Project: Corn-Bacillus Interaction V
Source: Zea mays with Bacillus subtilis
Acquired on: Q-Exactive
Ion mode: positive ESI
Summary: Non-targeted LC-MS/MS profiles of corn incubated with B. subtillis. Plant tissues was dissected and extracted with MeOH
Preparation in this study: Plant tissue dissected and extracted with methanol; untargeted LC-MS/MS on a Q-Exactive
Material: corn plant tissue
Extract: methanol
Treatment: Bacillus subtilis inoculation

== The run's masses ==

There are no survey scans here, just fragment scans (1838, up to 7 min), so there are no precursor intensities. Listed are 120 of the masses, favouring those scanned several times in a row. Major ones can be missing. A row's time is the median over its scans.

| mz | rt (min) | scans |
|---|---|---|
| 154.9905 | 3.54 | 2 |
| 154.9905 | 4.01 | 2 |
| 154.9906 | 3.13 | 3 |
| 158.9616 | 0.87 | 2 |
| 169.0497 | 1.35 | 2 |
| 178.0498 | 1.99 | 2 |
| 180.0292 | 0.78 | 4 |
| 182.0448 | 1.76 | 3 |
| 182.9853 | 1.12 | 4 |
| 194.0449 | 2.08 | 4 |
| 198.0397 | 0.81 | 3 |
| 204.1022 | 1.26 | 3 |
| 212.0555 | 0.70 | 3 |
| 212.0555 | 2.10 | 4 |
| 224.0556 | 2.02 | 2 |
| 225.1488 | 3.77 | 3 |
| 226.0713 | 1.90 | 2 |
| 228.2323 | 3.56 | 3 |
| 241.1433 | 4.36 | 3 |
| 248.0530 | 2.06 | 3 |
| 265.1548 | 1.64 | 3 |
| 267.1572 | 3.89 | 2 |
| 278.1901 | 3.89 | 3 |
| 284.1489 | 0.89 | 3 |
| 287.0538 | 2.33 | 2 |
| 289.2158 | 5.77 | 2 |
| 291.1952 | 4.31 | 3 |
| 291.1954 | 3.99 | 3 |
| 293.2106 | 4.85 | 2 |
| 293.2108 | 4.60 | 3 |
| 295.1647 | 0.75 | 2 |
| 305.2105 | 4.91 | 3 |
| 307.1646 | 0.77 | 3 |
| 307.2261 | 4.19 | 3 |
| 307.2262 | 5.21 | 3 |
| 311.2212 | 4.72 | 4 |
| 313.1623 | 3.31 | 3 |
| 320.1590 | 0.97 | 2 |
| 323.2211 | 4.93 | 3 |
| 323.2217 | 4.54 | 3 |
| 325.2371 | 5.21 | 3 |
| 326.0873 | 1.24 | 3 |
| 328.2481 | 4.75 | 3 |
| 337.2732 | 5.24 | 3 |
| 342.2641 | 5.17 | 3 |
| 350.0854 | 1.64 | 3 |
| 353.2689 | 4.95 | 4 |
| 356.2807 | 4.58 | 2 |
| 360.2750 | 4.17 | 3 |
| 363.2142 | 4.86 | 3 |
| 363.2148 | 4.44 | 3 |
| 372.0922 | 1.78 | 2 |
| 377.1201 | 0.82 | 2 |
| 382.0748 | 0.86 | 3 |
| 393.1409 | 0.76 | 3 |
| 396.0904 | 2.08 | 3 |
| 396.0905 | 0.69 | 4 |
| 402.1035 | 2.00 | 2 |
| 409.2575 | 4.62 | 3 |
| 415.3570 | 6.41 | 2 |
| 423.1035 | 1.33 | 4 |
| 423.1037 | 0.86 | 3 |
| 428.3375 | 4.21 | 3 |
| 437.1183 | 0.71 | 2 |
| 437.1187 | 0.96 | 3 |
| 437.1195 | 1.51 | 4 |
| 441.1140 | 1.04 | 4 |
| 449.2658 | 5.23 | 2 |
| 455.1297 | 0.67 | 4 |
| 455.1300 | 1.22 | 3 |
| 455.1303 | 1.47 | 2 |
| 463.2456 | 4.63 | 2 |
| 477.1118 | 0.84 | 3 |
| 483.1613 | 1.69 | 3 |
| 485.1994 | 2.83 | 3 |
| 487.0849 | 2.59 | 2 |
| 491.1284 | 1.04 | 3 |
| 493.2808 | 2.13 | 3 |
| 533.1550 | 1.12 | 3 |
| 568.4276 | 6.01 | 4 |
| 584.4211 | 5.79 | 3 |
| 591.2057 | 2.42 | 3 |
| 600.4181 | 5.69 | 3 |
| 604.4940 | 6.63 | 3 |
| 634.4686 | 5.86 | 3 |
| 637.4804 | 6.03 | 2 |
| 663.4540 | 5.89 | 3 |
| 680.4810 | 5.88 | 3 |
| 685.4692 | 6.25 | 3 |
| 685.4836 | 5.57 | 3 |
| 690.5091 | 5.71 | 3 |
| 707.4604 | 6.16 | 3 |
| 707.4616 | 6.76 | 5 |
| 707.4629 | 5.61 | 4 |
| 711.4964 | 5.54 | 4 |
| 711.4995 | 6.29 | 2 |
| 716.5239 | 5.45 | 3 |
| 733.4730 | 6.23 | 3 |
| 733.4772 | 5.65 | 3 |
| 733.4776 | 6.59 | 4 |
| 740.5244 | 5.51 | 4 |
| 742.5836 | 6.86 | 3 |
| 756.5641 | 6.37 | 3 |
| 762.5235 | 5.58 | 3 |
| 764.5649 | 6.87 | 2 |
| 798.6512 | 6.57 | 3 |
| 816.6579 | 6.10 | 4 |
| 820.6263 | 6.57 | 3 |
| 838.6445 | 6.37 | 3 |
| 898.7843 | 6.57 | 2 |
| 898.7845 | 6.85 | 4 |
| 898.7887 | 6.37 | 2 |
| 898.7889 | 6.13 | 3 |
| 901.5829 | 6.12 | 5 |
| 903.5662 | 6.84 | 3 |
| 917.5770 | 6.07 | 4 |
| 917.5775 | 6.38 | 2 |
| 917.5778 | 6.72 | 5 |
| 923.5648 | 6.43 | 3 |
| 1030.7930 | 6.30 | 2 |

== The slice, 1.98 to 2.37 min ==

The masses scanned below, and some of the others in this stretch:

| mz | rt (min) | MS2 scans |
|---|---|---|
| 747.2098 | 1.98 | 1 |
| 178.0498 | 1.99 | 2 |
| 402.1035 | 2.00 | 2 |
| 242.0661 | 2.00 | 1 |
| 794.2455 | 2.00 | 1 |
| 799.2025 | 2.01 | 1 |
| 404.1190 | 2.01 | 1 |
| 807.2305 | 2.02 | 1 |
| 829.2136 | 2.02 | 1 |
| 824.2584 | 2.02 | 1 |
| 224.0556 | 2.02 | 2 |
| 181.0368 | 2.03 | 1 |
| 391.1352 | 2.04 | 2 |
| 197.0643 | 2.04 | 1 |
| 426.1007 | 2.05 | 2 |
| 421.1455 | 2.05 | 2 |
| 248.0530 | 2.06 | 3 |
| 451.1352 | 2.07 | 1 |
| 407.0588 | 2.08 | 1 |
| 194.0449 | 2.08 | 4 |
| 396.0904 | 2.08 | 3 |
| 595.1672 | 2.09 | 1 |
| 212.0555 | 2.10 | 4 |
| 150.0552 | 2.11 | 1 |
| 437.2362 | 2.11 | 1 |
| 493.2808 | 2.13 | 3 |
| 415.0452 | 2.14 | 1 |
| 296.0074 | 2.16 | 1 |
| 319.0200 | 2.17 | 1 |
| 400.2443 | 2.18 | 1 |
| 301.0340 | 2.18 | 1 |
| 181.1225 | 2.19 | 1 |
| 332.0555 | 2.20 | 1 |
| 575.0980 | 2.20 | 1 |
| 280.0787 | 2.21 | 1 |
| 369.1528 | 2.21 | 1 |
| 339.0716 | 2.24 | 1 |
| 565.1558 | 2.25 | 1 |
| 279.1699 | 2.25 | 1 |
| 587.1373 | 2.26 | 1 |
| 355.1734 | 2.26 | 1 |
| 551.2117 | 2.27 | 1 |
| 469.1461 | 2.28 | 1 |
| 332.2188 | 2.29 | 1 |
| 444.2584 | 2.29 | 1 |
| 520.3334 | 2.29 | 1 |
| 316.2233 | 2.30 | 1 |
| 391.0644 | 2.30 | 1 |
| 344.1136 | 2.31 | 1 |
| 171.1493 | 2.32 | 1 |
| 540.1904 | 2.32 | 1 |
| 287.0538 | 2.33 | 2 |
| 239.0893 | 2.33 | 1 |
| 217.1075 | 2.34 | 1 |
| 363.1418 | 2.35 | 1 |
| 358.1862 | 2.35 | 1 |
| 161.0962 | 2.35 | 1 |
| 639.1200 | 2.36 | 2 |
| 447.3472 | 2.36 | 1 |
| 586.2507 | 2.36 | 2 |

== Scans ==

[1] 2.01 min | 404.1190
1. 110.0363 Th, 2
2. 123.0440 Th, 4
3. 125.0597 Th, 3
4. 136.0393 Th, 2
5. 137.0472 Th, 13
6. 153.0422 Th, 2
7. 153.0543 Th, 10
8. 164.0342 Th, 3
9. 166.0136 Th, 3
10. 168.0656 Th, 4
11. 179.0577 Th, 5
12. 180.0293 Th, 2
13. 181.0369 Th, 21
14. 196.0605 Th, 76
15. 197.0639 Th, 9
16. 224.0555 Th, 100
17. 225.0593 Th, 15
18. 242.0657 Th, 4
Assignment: Tentatively COc1ccc2c(c1OC)OC(OC1OC(CO)C(O)C(O)C1O)C(=O)N2O or a related isomer (C16H21NO11, [M+H]+). Class: Organooxygen compounds.
Fragment ions:
- 242.0657: C10H12NO6+ loss of C6H10O5
- 224.0555: C10H10NO5+ loss of C6H12O6
- 196.0605: C9H10NO4+
- 181.0369: C8H7NO4+•
- 153.0543: C8H9O3+
- 137.0472: C7H7NO2+•

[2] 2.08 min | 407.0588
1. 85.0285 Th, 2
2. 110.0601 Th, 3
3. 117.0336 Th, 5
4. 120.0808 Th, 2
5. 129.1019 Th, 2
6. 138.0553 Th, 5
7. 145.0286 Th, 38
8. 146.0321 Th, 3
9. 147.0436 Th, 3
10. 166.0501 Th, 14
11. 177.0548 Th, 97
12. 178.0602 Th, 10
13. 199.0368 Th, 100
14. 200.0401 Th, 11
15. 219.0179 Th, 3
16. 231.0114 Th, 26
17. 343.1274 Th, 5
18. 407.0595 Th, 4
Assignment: C16H16NaO11+; most likely C16H16O11 as [M+Na]+. No structure assigned.
Fragment ions:
- 407.0595: precursor
- 231.0114: C6H8NaO8+ loss of C10H8O3
- 199.0368: C10H8NaO3+
- 177.0548: C10H9O3+
- 145.0286: C9H5O2+
- 117.0336: C8H5O+
Candidates for C16H16O11 [M+Na]+, with the chance of each:
- 2-Feruloylhydroxycitric acid, COc1cc(C=CC(=O)OC(C(=O)O)C(O)(CC(=O)O)C(=O)O)ccc1O (0.45)
- not listed (0.55)

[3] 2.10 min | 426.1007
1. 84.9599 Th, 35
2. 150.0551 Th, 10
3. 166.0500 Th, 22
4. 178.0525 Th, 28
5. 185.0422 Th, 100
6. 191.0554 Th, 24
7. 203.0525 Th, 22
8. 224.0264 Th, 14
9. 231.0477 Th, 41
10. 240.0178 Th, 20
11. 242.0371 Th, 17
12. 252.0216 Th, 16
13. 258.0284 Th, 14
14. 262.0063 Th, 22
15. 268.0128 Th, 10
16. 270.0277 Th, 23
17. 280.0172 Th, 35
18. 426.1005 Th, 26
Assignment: Comes out with scan 1, and together they fit one molecule, C16H21NO11, as [M+H]+ there and [M+Na]+ here. That would make the ion C16H21NNaO11+.
Fragment ions:
- 426.1005: precursor
- 231.0477: C7H12NaO7+ loss of C9H9NO4
- 203.0525: C6H12NaO6+
- 191.0554: C7H11O6+
- 185.0422: C6H10NaO5+
- 166.0500: C8H8NO3+
- 150.0551: C8H8NO2+
Candidates for C16H21NO11 [M+Na]+, with the chance of each:
- COc1ccc2c(c1OC)OC(OC1OC(CO)C(O)C(O)C1O)C(=O)N2O (0.42)
- COc1ccc2c(c1)OC(O)(C1(O)C(O)OC(CO)C(O)C1O)C(=O)N2OC (0.04)
- COc1cc2c(cc1OC)N(O)C(=O)C(OC1OC(CO)C(O)C(O)C1O)O2 (in silico) (0.03)
- COc1c(CO)ccc2c1OC(OC1OC(CO)C(O)C(O)C1O)C(=O)N2O (0.03)
- not listed (0.48)

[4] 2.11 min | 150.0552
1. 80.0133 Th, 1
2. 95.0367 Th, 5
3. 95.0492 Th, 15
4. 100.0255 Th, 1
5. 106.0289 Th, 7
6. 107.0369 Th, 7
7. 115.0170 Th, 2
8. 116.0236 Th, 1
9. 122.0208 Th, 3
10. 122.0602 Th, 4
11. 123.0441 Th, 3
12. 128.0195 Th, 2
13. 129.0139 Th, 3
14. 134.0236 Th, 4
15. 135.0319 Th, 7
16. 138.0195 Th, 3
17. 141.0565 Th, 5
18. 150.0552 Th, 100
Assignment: C8H8NO2+; most likely C8H7NO2 as [M+H]+. No structure assigned.
Fragment ions:
- 150.0552: precursor
- 135.0319: C7H5NO2+•
- 134.0236: C7H4NO2+ loss of CH4
- 123.0441: C7H7O2+ loss of HCN
- 122.0602: C7H8NO+ loss of CO
- 107.0369: C6H5NO+•
- 106.0289: C6H4NO+ loss of C2H4O
- 95.0492: C6H7O+ loss of C2HNO
- 95.0367: C5H5NO+•
- 80.0133: C4H2NO+ loss of C4H6O

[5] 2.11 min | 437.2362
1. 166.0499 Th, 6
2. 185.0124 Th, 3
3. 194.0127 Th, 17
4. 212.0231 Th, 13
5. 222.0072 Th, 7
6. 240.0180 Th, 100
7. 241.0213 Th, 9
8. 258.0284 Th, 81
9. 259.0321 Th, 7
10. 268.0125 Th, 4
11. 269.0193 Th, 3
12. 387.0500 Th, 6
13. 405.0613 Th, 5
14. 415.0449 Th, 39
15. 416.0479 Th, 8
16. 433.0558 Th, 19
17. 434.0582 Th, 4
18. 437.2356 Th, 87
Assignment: Best ion formula, uncertain: C18H38NaO10+. This ion alone may not settle the call.

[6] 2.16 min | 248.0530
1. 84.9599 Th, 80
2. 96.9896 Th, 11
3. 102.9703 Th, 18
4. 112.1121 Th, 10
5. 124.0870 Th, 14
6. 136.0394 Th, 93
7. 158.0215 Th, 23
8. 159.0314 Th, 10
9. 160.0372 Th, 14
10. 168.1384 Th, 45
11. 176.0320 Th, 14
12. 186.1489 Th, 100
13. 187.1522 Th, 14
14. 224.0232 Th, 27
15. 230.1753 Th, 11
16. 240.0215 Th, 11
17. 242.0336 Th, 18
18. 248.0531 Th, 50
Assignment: C10H11NNaO5+; most likely C10H11NO5 as [M+Na]+. No structure assigned. Some main peaks are unassigned, so the spectrum may be mixed.

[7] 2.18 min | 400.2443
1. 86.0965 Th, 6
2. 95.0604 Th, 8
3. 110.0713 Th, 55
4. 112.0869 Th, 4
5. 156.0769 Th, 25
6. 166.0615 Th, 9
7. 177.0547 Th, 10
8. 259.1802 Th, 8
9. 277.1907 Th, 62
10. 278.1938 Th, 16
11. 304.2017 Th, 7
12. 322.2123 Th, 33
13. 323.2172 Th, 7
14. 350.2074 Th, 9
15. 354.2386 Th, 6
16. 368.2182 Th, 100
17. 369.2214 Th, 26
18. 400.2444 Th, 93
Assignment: Best ion formula, uncertain: C19H34N3O6+.
Fragment ions:
- 400.2444: precursor
- 368.2182: C18H30N3O5+ loss of CH4O
- 354.2386: C18H32N3O4+ loss of CH2O2
- 350.2074: C18H28N3O4+
- 322.2123: C17H28N3O3+ loss of C2H6O3
- 304.2017: C17H26N3O2+
- 277.1907: C16H25N2O2+ loss of C3H9NO4
- 259.1802: C16H23N2O+
- 177.0547: C10H9O3+
- 166.0615: C7H8N3O2+
- 156.0769: C6H10N3O2+
- 110.0713: C5H8N3+
- 95.0604: C5H7N2+
- 86.0965: C5H12N+

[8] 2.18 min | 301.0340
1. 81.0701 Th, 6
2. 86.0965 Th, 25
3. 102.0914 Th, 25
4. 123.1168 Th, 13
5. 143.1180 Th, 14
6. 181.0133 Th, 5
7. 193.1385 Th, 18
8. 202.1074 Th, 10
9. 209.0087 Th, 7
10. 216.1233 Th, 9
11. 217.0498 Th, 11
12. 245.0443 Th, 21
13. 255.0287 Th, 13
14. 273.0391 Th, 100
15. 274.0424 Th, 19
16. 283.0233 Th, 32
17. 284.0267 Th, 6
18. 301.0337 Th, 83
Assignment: Formula candidates: C7H15N2O7P2+ 0.14. Neutral losses: H2O to 283.0233, CO to 273.0391, CH2O2 to 255.0287. Small ions: 86.0965 C5H12N+, 81.0701 C6H9+.

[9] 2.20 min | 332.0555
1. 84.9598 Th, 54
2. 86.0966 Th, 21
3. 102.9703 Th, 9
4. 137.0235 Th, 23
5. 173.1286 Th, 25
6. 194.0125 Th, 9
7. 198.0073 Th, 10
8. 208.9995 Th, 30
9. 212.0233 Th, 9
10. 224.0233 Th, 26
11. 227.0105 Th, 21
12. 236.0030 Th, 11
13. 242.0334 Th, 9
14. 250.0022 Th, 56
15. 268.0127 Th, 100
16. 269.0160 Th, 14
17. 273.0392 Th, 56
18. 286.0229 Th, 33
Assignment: Likely metal adduct ion.

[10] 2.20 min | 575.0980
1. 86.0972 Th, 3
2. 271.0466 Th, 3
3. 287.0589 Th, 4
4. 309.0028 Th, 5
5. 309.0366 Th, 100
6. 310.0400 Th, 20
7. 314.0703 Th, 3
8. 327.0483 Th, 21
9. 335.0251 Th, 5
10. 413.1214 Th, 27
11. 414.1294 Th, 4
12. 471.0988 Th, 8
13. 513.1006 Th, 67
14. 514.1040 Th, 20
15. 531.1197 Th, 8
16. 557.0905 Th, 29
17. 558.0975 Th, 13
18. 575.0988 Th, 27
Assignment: C24H24NaO15+; most likely C24H24O15 as [M+Na]+. No structure assigned.
Fragment ions:
- 575.0988: precursor
- 558.0975: C24H23NaO14+•
- 557.0905: C24H22NaO14+ loss of H2O
- 513.1006: C23H22NaO12+ loss of CH2O3
- 335.0251: C11H11O12+
- 309.0366: C15H10NaO6+

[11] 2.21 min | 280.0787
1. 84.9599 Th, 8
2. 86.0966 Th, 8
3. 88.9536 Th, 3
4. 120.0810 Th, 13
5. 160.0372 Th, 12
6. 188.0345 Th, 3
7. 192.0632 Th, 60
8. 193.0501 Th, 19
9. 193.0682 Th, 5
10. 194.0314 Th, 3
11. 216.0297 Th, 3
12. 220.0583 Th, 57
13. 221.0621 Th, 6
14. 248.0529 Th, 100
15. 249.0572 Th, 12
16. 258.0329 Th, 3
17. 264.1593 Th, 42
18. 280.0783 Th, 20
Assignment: Formula candidates: C9H18N3O3S2+ 0.10. Neutral losses: CH4O to 248.0529, C2H4O2 to 220.0583. Small ions: 120.0810 C8H10N+, 86.0966 C5H12N+.

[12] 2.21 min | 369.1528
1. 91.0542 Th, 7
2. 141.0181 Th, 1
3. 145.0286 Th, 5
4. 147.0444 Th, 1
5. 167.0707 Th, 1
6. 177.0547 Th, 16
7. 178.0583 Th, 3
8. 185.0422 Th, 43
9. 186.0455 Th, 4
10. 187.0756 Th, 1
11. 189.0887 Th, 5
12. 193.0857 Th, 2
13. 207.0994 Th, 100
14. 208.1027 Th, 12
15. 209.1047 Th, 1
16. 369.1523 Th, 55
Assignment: C16H26NaO8+; most likely C16H26O8 as [M+Na]+. No structure assigned.
Fragment ions:
- 369.1523: precursor
- 207.0994: C10H16NaO3+ loss of C6H10O5
- 189.0887: C10H14NaO2+ loss of C6H12O6
- 185.0422: C6H10NaO5+ loss of C10H16O3
- 177.0547: C10H9O3+
- 145.0286: C9H5O2+
- 91.0542: C7H7+

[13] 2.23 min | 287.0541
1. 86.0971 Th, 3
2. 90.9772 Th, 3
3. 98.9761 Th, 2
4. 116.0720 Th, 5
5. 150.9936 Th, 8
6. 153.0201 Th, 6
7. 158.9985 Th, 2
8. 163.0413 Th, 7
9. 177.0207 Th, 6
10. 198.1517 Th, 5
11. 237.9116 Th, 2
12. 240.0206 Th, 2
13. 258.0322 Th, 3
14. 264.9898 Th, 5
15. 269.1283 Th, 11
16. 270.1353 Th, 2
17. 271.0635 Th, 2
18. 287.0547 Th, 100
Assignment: Small ions: 86.0971 C5H12N+.

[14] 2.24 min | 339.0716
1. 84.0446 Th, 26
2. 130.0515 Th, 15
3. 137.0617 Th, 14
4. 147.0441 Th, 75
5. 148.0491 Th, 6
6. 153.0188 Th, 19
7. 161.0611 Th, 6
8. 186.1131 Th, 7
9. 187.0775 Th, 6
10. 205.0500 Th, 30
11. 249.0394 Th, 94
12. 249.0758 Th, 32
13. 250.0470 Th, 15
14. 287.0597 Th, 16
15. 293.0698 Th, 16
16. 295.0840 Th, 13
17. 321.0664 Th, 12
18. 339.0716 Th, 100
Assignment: Small ions: 84.0446 C4H6NO+.

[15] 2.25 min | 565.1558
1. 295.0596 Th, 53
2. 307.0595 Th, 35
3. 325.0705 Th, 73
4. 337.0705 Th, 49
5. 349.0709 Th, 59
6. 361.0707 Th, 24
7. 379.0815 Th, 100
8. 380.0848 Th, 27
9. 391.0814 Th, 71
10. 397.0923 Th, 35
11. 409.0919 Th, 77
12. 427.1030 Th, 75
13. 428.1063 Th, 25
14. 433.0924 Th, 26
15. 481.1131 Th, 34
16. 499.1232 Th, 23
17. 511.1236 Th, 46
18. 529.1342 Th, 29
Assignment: Ion formula C26H29O14+; adduct and structure open.
Fragment ions:
- 529.1342: C26H25O12+ loss of 2 H2O
- 511.1236: C26H23O11+ loss of 3 H2O
- 499.1232: C25H23O11+
- 481.1131: C25H21O10+
- 433.0924: C24H17O8+
- 427.1030: C22H19O9+ loss of C4H10O5
- 397.0923: C21H17O8+ loss of C5H12O6
- 337.0705: C19H13O6+
- 325.0705: C18H13O6+
- 307.0595: C18H11O5+
- 295.0596: C17H11O5+

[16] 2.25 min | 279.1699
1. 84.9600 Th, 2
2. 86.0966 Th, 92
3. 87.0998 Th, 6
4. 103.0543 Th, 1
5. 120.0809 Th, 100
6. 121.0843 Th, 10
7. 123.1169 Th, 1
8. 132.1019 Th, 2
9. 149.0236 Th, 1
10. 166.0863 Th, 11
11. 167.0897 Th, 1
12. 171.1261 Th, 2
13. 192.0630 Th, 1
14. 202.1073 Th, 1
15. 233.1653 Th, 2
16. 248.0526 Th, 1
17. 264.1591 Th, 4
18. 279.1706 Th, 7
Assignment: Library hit: H-Leu-Phe-OH; C15H22N2O3; [M+H]+; CC(C)CC(N)C(=O)NC(Cc1ccccc1)C(=O)O. Ambiguous: H-Phe-Leu-OH (CC(C)CC(NC(=O)C(N)Cc1ccccc1)C(=O)O) fits too.
Fragment ions:
- 279.1706: precursor
- 166.0863: C9H12NO2+ loss of C6H11NO
- 120.0809: C8H10N+ loss of C7H13NO3
- 103.0543: C8H7+ loss of C7H16N2O3
- 86.0966: C5H12N+ loss of C10H11NO3

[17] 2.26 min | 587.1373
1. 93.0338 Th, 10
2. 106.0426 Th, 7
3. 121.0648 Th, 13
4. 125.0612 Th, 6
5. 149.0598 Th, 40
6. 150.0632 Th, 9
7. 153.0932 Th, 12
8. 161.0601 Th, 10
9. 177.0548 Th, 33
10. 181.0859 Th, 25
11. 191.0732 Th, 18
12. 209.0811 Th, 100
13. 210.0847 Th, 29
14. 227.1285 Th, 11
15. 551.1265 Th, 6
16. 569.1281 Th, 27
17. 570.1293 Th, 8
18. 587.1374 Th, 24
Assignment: C26H28NaO14+; most likely C26H28O14 as [M+Na]+. No structure assigned.
Fragment ions:
- 587.1374: precursor
- 569.1281: C26H26NaO13+ loss of H2O
- 227.1285: C12H19O4+
- 209.0811: C11H13O4+
- 181.0859: C10H13O3+
- 177.0548: C10H9O3+
- 161.0601: C10H9O2+
- 149.0598: C9H9O2+
- 121.0648: C8H9O+
- 93.0338: C6H5O+

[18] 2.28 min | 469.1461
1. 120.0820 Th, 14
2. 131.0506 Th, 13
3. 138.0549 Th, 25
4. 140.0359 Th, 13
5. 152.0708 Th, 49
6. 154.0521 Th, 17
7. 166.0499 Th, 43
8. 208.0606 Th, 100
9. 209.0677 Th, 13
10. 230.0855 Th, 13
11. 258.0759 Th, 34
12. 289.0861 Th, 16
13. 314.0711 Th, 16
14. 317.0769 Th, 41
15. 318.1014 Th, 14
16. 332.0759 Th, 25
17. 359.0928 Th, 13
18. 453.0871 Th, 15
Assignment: Probably not a sample metabolite as such: calcium adduct ion, CaC17H30N2O9Na+.

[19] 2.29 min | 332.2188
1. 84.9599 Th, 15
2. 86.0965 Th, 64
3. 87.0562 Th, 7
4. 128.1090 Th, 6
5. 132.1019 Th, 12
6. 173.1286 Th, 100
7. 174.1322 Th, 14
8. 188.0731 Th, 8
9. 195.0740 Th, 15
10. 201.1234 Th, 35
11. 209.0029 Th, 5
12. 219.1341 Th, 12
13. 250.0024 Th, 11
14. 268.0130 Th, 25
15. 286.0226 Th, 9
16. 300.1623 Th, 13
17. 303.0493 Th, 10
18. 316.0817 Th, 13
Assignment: C15H30N3O5+; most likely C15H29N3O5 as [M+H]+. No structure assigned.
Fragment ions:
- 219.1341: C9H19N2O4+ loss of C6H11NO
- 201.1234: C9H17N2O3+ loss of C6H13NO2
- 173.1286: C8H17N2O2+ loss of C7H13NO3
- 132.1019: C6H14NO2+
- 87.0562: C3H7N2O+
- 86.0965: C5H12N+
Candidates for C15H29N3O5 [M+H]+, with the chance of each:
- Ser-Leu-Leu, CC(C)CC(NC(=O)C(CC(C)C)NC(=O)C(N)CO)C(=O)O (0.20)
- Ser-Ile-Ile, CCC(C)C(NC(=O)C(NC(=O)C(N)CO)C(C)CC)C(=O)O (0.08)
- Ser-Ile-Leu, CCC(C)C(NC(=O)C(N)CO)C(=O)NC(CC(C)C)C(=O)O (0.06)
- Ser-Leu-Ile, CCC(C)C(NC(=O)C(CC(C)C)NC(=O)C(N)CO)C(=O)O (0.05)
- Leu-Ser-Leu, CC(C)CC(N)C(=O)NC(CO)C(=O)NC(CC(C)C)C(=O)O (0.04)
- not listed (0.57)

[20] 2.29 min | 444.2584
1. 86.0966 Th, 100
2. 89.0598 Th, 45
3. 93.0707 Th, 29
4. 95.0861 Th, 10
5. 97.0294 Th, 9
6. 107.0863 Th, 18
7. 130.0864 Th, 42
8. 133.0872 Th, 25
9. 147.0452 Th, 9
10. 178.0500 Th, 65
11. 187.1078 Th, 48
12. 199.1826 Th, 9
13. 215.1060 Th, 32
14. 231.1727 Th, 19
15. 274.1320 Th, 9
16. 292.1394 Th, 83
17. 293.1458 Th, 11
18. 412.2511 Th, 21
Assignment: Small ions: 107.0863 C8H11+, 97.0294 C5H5O2+, 95.0861 C7H11+, 93.0707 C7H9+, 89.0598 C4H9O2+, 86.0966 C5H12N+.

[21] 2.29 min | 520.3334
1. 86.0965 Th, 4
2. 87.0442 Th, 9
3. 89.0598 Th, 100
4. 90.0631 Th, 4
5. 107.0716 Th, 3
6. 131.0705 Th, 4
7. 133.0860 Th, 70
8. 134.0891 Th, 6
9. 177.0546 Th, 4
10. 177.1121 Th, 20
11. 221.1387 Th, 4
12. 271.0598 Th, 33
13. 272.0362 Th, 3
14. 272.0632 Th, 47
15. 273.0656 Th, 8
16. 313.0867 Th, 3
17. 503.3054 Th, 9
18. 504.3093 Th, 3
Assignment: [M+NH4]+ of C22H46O12, probably undecaethylene glycol, OCCOCCOCCOCCOCCOCCOCCOCCOCCOCCOCCO. Class: Organooxygen compounds.
Fragment ions:
- 503.3054: C22H47O12+ loss of NH3
- 177.1121: C8H17O4+
- 133.0860: C6H13O3+
- 89.0598: C4H9O2+
- 87.0442: C4H7O2+
Candidates for C22H46O12 [M+NH4]+, with the chance of each:
- undecaethylene glycol, OCCOCCOCCOCCOCCOCCOCCOCCOCCOCCOCCO (0.76)
- not listed (0.24)

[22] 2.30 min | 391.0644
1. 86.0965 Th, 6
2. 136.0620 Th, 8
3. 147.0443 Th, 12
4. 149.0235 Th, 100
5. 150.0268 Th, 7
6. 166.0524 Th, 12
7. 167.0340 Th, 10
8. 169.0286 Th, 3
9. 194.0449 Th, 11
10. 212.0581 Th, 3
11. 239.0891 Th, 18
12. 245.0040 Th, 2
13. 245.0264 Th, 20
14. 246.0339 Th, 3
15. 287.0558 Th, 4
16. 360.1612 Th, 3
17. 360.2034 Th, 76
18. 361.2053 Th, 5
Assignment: Likely COC(=O)C(O)(CC(=O)O)C(OC(=O)C=Cc1ccc(O)cc1)C(=O)O or a close isomer (C16H16O10, [M+Na]+). A better scan would help confirm this.
Fragment ions:
- 287.0558: C15H11O6+
- 245.0264: C7H10NaO8+ loss of C9H6O2
- 167.0340: C8H7O4+
- 149.0235: C8H5O3+
- 147.0443: C9H7O2+
Candidates for C16H16O10 [M+Na]+, with the chance of each:
- COC(=O)C(O)(CC(=O)O)C(OC(=O)C=Cc1ccc(O)cc1)C(=O)O (0.22)
- not listed (0.78)

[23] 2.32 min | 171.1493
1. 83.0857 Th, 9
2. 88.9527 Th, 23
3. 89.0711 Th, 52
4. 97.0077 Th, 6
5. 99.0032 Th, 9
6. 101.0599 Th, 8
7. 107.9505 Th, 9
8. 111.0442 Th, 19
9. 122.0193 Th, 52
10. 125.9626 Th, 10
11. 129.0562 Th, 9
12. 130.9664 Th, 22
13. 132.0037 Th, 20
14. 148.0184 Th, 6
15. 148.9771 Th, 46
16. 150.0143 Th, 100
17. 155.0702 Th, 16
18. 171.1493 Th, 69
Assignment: Best ion formula, uncertain: C9H19N2O+. This ion alone may not settle the call. Some main peaks are unassigned, so the spectrum may be mixed.

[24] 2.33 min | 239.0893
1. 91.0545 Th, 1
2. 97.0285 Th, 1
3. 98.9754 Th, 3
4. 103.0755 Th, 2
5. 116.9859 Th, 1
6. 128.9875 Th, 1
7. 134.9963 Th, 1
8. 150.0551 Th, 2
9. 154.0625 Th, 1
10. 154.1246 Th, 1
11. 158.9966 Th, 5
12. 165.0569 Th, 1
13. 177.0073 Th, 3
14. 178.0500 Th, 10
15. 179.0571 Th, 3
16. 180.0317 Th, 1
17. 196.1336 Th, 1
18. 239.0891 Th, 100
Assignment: Ion formula C10H16NaO5+; adduct and structure open. This ion alone may not settle the call.

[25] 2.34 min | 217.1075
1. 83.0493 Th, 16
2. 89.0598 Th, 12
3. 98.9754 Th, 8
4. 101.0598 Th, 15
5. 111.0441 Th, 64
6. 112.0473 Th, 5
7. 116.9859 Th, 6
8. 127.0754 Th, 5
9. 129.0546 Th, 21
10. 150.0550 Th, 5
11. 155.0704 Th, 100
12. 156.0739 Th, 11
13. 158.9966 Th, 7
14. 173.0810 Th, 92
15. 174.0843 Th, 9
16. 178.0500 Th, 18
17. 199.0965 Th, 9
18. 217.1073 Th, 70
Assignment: [M+H]+ of C10H16O5; best candidate, uncertain: Lactone G (AA-DEG), O=C1CCCCC(=O)OCCOCCO1.
Fragment ions:
- 217.1073: precursor
- 199.0965: C10H15O4+ loss of H2O
- 173.0810: C8H13O4+ loss of C2H4O
- 155.0704: C8H11O3+ loss of C2H6O2
- 129.0546: C6H9O3+ loss of C4H8O2
- 127.0754: C7H11O2+ loss of C3H6O3
- 111.0441: C6H7O2+ loss of C4H10O3
- 101.0598: C5H9O2+ loss of C5H8O3
- 89.0598: C4H9O2+ loss of C6H8O3
- 83.0493: C5H7O+ loss of C5H10O4
Candidates for C10H16O5 [M+H]+, with the chance of each:
- Lactone G (AA-DEG), O=C1CCCCC(=O)OCCOCCO1 (0.61)
- not listed (0.39)

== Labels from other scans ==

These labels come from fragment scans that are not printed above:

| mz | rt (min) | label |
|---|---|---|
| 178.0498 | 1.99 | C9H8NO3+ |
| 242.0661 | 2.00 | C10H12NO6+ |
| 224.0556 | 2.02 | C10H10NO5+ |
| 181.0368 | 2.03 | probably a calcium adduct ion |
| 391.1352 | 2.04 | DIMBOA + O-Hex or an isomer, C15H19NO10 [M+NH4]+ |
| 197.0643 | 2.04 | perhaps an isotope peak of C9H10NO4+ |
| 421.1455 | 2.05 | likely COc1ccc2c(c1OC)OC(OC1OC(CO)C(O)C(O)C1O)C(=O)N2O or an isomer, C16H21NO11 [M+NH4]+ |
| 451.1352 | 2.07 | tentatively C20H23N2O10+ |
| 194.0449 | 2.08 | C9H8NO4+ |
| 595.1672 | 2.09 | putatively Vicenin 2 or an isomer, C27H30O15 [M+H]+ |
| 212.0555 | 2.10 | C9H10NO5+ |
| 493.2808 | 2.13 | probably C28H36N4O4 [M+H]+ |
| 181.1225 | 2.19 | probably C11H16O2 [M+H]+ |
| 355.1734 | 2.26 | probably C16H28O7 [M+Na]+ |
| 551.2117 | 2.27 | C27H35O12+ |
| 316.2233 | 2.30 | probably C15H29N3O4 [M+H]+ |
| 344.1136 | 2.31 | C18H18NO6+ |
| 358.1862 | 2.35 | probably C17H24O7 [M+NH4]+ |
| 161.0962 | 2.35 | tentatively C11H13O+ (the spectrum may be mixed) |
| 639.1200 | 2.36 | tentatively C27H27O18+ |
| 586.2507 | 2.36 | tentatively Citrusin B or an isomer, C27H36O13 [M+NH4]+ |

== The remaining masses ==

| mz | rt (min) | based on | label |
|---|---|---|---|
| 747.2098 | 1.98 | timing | probably [2M+H]+ of the molecule that gives 391.1352 (DIMBOA + O-Hex or an isomer) |
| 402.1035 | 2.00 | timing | probably [M+NH4]+ of the molecule that gives 407.0588 (C16H16O11) |
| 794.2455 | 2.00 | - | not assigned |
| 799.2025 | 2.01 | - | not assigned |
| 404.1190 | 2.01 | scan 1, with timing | probably [M+H]+ of the molecule that gives 421.1455 (C16H21NO11) |
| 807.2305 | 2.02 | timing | probably [2M+H]+ of the molecule that gives 421.1455 (C16H21NO11) |
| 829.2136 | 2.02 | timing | probably [2M+Na]+ of the molecule that gives 421.1455 (C16H21NO11) |
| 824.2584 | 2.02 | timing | probably [2M+NH4]+ of the molecule that gives 421.1455 (C16H21NO11) |
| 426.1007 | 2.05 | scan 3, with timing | probably [M+Na]+ of the molecule that gives 421.1455 (C16H21NO11) |
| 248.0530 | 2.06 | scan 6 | probably C10H11NO5 [M+Na]+ (the spectrum may be mixed) |
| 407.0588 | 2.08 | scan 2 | probably C16H16O11 [M+Na]+ |
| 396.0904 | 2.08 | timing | probably [M+Na]+ of the molecule that gives 391.1352 (DIMBOA + O-Hex or an isomer) |
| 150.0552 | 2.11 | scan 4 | probably C8H7NO2 [M+H]+ |
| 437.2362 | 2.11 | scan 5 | tentatively C18H38NaO10+ |
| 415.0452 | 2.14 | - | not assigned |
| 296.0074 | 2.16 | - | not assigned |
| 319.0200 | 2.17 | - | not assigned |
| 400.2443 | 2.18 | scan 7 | tentatively C19H34N3O6+ |
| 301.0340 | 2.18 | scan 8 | not assigned |
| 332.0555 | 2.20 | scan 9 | probably a metal adduct ion |
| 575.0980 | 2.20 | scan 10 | probably C24H24O15 [M+Na]+ |
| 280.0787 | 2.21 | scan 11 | not assigned |
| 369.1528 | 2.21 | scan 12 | probably C16H26O8 [M+Na]+ |
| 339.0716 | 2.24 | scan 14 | not assigned |
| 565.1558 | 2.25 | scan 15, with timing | probably [M+H]+ of the molecule that gives 587.1373 (C26H28O14) |
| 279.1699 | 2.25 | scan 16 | putatively H-Leu-Phe-OH or an isomer, C15H22N2O3 [M+H]+ |
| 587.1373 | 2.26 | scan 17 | probably C26H28O14 [M+Na]+ |
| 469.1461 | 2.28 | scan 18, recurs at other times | probably a calcium adduct ion (perhaps background, or a peak's tail) |
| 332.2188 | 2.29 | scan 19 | probably C15H29N3O5 [M+H]+ |
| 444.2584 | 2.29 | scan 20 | not assigned |
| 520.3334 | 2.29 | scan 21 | likely undecaethylene glycol, C22H46O12 [M+NH4]+, usually a lab contaminant |
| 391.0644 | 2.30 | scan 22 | likely COC(=O)C(O)(CC(=O)O)C(OC(=O)C=Cc1ccc(O)cc1)C(=O)O or an isomer, C16H16O10 [M+Na]+ |
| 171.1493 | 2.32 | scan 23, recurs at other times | tentatively C9H19N2O+ (the spectrum may be mixed) (perhaps background, or a peak's tail) |
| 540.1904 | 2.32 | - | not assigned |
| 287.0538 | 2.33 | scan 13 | not assigned |
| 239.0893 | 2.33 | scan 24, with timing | probably [M+Na]+ of the molecule that gives 217.1075 (tentatively Lactone G (AA-DEG)), usually a lab contaminant |
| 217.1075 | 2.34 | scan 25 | tentatively Lactone G (AA-DEG), C10H16O5 [M+H]+, usually a lab contaminant |
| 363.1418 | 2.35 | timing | probably [M+Na]+ of the molecule that gives 358.1862 (C17H24O7) |
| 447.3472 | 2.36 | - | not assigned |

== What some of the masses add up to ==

- At 2.04 min, 3 masses probably come from one molecule, DIMBOA + O-Hex or an isomer (C15H19NO10): 391.1352 [M+NH4]+, 396.0904 [M+Na]+ and 747.2098 [2M+H]+.
- At 2.05 min, 6 masses probably come from one molecule, likely COc1ccc2c(c1OC)OC(OC1OC(CO)C(O)C(O)C1O)C(=O)N2O or an isomer (C16H21NO11): 421.1455 [M+NH4]+, 404.1190 [M+H]+, 426.1007 [M+Na]+, 807.2305 [2M+H]+, 829.2136 [2M+Na]+ and 824.2584 [2M+NH4]+.
- At 2.08 min, 2 masses probably come from one molecule, C16H16O11: 407.0588 [M+Na]+ and 402.1035 [M+NH4]+.
- At 2.26 min, 2 masses probably come from one molecule, C26H28O14: 587.1373 [M+Na]+ and 565.1558 [M+H]+.
- At 2.34 min, 2 masses probably come from one molecule, tentatively Lactone G (AA-DEG) (C10H16O5), usually a lab contaminant: 217.1075 [M+H]+ and 239.0893 [M+Na]+.
- At 2.35 min, 2 masses probably come from one molecule, C17H24O7: 358.1862 [M+NH4]+ and 363.1418 [M+Na]+.